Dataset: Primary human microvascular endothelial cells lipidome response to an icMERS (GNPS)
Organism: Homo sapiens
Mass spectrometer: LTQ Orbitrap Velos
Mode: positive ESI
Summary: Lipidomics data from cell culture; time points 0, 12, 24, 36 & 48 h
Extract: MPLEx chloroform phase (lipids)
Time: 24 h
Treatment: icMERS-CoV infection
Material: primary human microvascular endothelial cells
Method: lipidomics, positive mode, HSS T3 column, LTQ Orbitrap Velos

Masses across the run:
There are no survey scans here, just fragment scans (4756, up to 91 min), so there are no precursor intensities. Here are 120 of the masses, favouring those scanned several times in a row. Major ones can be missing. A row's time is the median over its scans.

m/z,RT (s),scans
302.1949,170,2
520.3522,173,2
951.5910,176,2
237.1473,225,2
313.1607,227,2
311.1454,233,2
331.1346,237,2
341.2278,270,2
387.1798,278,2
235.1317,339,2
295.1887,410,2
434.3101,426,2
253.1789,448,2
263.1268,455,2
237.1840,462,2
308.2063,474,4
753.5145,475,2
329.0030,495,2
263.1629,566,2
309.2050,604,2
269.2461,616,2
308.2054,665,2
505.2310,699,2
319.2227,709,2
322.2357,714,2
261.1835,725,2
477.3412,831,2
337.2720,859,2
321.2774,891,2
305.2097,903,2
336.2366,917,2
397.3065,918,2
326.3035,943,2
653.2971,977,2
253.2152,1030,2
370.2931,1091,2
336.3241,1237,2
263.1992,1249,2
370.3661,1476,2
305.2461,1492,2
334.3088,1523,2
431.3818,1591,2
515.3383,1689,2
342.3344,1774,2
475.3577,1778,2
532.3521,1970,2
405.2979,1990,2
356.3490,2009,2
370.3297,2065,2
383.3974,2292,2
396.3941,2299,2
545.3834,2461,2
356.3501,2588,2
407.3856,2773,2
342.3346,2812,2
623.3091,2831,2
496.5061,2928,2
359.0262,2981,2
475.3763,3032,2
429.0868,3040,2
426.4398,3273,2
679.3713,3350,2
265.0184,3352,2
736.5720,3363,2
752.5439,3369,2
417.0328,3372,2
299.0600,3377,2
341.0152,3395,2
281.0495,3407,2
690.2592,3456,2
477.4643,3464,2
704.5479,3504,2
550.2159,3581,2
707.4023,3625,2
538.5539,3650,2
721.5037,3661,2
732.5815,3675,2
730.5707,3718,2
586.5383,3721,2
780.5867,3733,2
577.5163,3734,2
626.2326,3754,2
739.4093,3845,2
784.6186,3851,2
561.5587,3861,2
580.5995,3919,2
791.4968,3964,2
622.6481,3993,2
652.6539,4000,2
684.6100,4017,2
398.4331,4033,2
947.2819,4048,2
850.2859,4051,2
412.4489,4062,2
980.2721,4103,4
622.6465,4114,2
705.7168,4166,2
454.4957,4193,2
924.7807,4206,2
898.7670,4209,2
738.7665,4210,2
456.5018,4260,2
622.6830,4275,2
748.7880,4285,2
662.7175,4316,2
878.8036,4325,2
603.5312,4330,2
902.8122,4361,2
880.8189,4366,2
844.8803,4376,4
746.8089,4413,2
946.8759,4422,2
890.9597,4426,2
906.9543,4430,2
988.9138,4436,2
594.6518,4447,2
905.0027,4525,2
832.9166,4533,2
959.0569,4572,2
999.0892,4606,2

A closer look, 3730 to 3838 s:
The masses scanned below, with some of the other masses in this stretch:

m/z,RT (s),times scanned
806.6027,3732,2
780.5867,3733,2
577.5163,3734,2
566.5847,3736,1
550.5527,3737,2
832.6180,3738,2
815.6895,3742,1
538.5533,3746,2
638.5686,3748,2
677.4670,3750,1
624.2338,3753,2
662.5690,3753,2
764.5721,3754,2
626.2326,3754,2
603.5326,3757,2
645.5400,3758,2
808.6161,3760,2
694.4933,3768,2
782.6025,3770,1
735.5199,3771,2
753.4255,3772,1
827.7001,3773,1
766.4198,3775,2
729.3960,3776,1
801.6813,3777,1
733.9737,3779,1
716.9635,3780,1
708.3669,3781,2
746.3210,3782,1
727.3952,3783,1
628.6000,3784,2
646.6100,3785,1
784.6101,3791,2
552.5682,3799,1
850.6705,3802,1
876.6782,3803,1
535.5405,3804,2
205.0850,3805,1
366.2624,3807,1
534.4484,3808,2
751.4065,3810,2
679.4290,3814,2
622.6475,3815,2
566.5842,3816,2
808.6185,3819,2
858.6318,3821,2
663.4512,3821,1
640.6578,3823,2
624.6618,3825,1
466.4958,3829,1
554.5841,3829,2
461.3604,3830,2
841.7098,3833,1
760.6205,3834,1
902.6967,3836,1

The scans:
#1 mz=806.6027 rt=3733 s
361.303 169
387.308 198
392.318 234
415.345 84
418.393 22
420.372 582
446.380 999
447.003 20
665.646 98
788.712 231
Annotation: Composition C47H85NO7P+; not identified further. This scan alone may not settle the call.

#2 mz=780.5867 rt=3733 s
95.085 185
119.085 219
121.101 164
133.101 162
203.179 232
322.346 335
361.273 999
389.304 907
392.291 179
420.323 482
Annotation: Composition C45H83NO7P+; not identified further. (p = 1.00). Likely class: Glycerophospholipids.
Peak formulas, by exact mass:
420.323: C22H47NO4P+
392.291: C20H43NO4P+
389.304: C25H41O3+
361.273: C23H37O3+
322.346: C22H44N+
203.179: C15H23+
133.101: C10H13+
121.101: C9H13+
119.085: C9H11+
95.085: C7H11+

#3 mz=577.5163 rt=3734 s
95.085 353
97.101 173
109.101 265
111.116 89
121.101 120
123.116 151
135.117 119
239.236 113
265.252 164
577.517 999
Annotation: Composition C37H69O4+; not identified further. (p = 1.00). Likely class: Glycerolipids.
Peak formulas, by exact mass:
577.517: C37H69O4+ precursor
265.252: C18H33O+
239.236: C16H31O+
135.117: C10H15+
123.116: C9H15+
121.101: C9H13+
111.116: C8H15+
109.101: C8H13+
97.101: C7H13+
95.085: C7H11+

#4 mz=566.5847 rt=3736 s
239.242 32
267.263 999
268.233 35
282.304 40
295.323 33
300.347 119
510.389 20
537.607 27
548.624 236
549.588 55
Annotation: Best ion formula, uncertain: C37H76NO2+. This scan alone may not settle the call.

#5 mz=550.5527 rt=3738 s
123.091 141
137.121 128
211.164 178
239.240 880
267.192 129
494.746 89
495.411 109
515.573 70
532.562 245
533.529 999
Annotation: Best ion formula, uncertain: C36H72NO2+.

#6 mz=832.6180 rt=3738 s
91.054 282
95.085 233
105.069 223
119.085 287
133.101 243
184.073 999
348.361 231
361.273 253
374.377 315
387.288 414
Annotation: Composition C49H87NO7P+; not identified further. (p = 0.96). Likely class: Glycerophospholipids.
Peak formulas, by exact mass:
387.288: C25H39O3+
374.377: C26H48N+
361.273: C23H37O3+
348.361: C24H46N+
184.073: C5H15NO4P+
133.101: C10H13+
119.085: C9H11+
105.069: C8H9+
95.085: C7H11+
91.054: C7H7+

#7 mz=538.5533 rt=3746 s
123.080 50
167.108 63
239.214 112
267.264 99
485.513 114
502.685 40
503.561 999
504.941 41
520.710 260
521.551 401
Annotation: Composition C35H72NO2+; not identified further. This scan alone may not settle the call.

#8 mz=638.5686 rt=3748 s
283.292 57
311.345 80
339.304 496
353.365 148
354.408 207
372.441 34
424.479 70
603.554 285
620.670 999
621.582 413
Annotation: Composition C39H76NO5+; not identified further. This scan alone may not settle the call. Some main peaks are unassigned, so the spectrum may be mixed.

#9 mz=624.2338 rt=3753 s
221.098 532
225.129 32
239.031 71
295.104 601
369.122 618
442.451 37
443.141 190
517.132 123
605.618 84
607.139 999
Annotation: Likely siloxane background ion. This scan alone may not settle the call. (p = 0.93)

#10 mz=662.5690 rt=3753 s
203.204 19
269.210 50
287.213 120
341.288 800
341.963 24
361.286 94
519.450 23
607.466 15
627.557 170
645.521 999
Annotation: Composition C41H76NO5+; not identified further. This scan alone may not settle the call. Some main peaks are unassigned, so the spectrum may be mixed.

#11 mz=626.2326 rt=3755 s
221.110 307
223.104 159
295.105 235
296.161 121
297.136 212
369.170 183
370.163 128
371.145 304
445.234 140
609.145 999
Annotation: Likely siloxane background ion. This scan alone may not settle the call. (p = 0.93)

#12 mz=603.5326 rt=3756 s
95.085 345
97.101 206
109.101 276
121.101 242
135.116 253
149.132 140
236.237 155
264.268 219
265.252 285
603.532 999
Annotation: Likely formula C39H72O5 ([M+H-H2O]+, ion C39H71O4+). (p = 0.94). Likely class: Glycerolipids.
Peak formulas, by exact mass:
603.532: C39H71O4+ precursor
265.252: C18H33O+
149.132: C11H17+
135.116: C10H15+
121.101: C9H13+
109.101: C8H13+
97.101: C7H13+
95.085: C7H11+

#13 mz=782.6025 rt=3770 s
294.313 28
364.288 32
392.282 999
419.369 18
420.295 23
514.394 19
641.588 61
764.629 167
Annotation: Best ion formula, uncertain: C45H85NO7P+. (p = 0.75) Likely class: Glycerophospholipids.

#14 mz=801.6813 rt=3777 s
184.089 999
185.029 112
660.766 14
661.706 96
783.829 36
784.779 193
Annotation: Best ion formula, uncertain: C46H94N2O6P+. (p = 0.51)

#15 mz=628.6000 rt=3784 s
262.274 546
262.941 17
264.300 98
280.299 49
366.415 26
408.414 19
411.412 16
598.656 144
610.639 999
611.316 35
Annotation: Composition C42H78NO2+; not identified further. This scan alone may not settle the call. Some main peaks are unassigned, so the spectrum may be mixed.

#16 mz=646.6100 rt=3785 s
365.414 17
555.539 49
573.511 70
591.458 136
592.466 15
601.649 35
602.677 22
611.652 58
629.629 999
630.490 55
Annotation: Composition C42H80NO3+; not identified further. This scan alone may not settle the call. Some main peaks are unassigned, so the spectrum may be mixed.

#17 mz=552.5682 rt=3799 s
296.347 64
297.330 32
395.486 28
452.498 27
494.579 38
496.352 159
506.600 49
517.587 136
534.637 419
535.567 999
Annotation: Best ion formula, uncertain: C36H74NO2+. (p = 0.77)

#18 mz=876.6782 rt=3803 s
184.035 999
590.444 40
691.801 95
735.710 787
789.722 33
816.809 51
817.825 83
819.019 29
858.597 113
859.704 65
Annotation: Best ion formula, uncertain: C52H95NO7P+. This scan alone may not settle the call.

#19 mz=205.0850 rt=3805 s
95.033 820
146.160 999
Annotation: Best ion formula, uncertain: C12H13O3+. This scan alone may not settle the call.

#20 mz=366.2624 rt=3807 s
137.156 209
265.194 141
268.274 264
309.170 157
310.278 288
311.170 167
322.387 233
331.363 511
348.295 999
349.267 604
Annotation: Best ion formula, uncertain: C21H36NO4+. This scan alone may not settle the call.

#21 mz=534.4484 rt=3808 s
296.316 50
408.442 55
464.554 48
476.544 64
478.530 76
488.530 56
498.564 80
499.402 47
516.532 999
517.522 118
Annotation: Composition C33H60NO4+; not identified further. This scan alone may not settle the call.

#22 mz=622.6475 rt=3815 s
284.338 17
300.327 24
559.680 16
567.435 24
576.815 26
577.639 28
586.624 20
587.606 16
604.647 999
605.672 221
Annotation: Best ion formula, uncertain: C41H84NO2+. This scan alone may not settle the call.

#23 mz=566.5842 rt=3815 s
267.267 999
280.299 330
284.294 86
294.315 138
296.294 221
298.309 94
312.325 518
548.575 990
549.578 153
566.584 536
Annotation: Likely formula C37H75NO2 ([M+H]+, ion C37H76NO2+). (p = 0.91).
Peak formulas, by exact mass:
566.584: C37H76NO2+ precursor
548.575: C37H74NO+
312.325: C20H42NO+
298.309: C19H40NO+
296.294: C19H38NO+
294.315: C20H40N+
284.294: C18H38NO+
280.299: C19H38N+
267.267: C18H35O+

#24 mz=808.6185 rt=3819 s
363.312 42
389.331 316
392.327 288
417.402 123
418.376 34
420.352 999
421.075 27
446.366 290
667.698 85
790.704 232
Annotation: A weak lead: PE 42:3, C47H88NO8P, [M+H-H2O]+. (p = 0.51).
Peak formulas, by exact mass:
392.327: C21H47NO3P+

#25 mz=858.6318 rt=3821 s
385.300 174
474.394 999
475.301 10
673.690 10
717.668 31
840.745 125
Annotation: Composition C51H89NO7P+; not identified further. This scan alone may not settle the call.

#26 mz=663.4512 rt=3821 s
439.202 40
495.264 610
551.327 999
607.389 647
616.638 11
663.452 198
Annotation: Likely Tris(2,4-di-tert-butylphenyl)phosphate, CC(C)(C)c1ccc(OP(=O)(Oc2ccc(C(C)(C)C)cc2C(C)(C)C)Oc2ccc(C(C)(C)C)cc2C(C)(C)C)c(C(C)(C)C)c1 or a close isomer (C42H63O4P, [M+H]+). (p = 0.75). Likely class: Organic phosphoric acids and derivatives.
Ranked candidates for C42H63O4P [M+H]+:
Tris(2,4-di-tert-butylphenyl)phosphate, CC(C)(C)c1ccc(OP(=O)(Oc2ccc(C(C)(C)C)cc2C(C)(C)C)Oc2ccc(C(C)(C)C)cc2C(C)(C)C)c(C(C)(C)C)c1: 40%
tris(3,5-ditert-butylphenyl) phosphate, CC(C)(C)c1cc(OP(=O)(Oc2cc(C(C)(C)C)cc(C(C)(C)C)c2)Oc2cc(C(C)(C)C)cc(C(C)(C)C)c2)cc(C(C)(C)C)c1: 4%
something else: 56%
Peak formulas, by exact mass:
663.452: C42H64O4P+ precursor
607.389: C38H56O4P+
551.327: C34H48O4P+
495.264: C30H40O4P+
439.202: C26H32O4P+

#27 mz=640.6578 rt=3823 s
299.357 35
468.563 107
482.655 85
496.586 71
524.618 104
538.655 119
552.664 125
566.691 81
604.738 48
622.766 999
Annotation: Likely inorganic or metal-containing ion. (p = 0.65)

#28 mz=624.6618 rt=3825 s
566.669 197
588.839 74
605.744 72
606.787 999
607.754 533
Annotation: Composition C41H86NO2+; not identified further. This scan alone may not settle the call.

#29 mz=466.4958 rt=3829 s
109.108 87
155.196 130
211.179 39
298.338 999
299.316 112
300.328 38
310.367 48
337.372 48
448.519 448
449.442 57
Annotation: Best ion formula, uncertain: C31H64NO+. This scan alone may not settle the call.

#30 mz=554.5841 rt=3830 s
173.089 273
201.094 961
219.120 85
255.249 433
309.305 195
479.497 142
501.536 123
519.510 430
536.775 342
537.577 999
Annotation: Best ion formula, uncertain: C36H76NO2+. This scan alone may not settle the call.

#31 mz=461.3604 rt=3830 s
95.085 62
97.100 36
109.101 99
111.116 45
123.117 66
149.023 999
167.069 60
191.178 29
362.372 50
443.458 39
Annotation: Likely formula C29H48O4 ([M+H]+, ion C29H49O4+). (p = 0.89). Likely class: Benzene and substituted derivatives.
Ranked candidates for C29H48O4 [M+H]+:
1-O-decyl 2-O-undecyl benzene-1,2-dicarboxylate, CCCCCCCCCCCOC(=O)c1ccccc1C(=O)OCCCCCCCCCC: 19%
2-henicosoxycarbonylbenzoic acid, CCCCCCCCCCCCCCCCCCCCCOC(=O)c1ccccc1C(=O)O: 7%
1-O-decyl 2-O-(9-methyldecyl) benzene-1,2-dicarboxylate, CCCCCCCCCCOC(=O)c1ccccc1C(=O)OCCCCCCCCC(C)C: 3%
something else: 71%
Peak formulas, by exact mass:
149.023: C8H5O3+
123.117: C9H15+
111.116: C8H15+
109.101: C8H13+
95.085: C7H11+

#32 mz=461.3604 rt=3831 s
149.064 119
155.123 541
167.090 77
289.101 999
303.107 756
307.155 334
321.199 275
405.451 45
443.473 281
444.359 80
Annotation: Composition C29H49O4+; not identified further. This scan alone may not settle the call. Some main peaks are unassigned, so the spectrum may be mixed.

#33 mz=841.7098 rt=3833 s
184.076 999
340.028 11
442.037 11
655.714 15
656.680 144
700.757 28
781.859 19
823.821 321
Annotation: Likely formula C49H97N2O6P ([M+H]+, ion C49H98N2O6P+). (p = 0.78).
Peak formulas, by exact mass:
184.076: C12H10NO+

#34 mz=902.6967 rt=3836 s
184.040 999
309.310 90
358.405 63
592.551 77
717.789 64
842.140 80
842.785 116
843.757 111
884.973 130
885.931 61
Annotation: Best ion formula, uncertain: C54H97NO7P+. This scan alone may not settle the call.

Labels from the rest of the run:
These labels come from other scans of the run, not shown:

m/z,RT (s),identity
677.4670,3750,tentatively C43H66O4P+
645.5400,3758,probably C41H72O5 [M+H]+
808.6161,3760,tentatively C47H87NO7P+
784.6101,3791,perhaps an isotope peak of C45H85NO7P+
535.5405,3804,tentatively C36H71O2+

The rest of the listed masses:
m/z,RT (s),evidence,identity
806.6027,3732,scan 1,probably C47H85NO7P+
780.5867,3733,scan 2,C45H83NO7P+
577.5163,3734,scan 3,C37H69O4+
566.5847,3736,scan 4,tentatively C37H76NO2+
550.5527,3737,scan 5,tentatively C36H72NO2+
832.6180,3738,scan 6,C49H87NO7P+
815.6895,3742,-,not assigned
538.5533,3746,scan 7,probably C35H72NO2+
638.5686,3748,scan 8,probably C39H76NO5+ (the spectrum may be mixed)
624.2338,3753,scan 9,probably a siloxane background ion
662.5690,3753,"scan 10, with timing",probably [M+NH4]+ of the molecule that gives 645.5400 (C41H72O5)
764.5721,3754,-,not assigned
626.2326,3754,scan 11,probably a siloxane background ion
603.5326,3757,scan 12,probably C39H72O5 [M+H-H2O]+
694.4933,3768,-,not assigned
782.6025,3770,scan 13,tentatively C45H85NO7P+
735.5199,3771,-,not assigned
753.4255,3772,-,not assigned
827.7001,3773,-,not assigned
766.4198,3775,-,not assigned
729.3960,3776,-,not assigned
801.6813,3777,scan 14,tentatively C46H94N2O6P+
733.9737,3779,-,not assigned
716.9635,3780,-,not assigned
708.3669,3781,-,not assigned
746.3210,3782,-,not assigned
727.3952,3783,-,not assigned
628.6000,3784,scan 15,probably C42H78NO2+ (the spectrum may be mixed)
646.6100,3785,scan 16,probably C42H80NO3+ (the spectrum may be mixed)
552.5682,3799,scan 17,tentatively C36H74NO2+
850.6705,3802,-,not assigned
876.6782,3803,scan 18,tentatively C52H95NO7P+
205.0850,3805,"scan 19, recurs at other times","tentatively C12H13O3+ (perhaps background, or a peak's tail)"
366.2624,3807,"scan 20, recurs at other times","tentatively C21H36NO4+ (perhaps background, or a peak's tail)"
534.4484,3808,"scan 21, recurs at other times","probably C33H60NO4+ (perhaps background, or a peak's tail)"
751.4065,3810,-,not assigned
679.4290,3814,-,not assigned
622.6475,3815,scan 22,tentatively C41H84NO2+
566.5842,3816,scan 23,probably C37H75NO2 [M+H]+
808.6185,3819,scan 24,"tentatively PE 42:3, C47H88NO8P [M+H-H2O]+"
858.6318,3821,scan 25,probably C51H89NO7P+
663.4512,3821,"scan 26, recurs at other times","likely Tris(2,4-di-tert-butylphenyl)phosphate or an isomer, C42H63O4P [M+H]+, usually a lab contaminant (perhaps background, or a peak's tail)"
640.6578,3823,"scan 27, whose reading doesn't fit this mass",not assigned
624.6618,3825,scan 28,probably C41H86NO2+
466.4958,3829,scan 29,tentatively C31H64NO+
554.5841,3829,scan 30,tentatively C36H76NO2+
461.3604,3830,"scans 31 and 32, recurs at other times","probably C29H48O4 [M+H]+ (perhaps background, or a peak's tail)"
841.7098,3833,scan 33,probably C49H97N2O6P [M+H]+
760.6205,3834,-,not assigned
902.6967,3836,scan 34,tentatively C54H97NO7P+

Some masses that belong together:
- At 3758 s, 2 masses probably come from one molecule, C41H72O5: 645.5400 [M+H]+ and 662.5690 [M+NH4]+.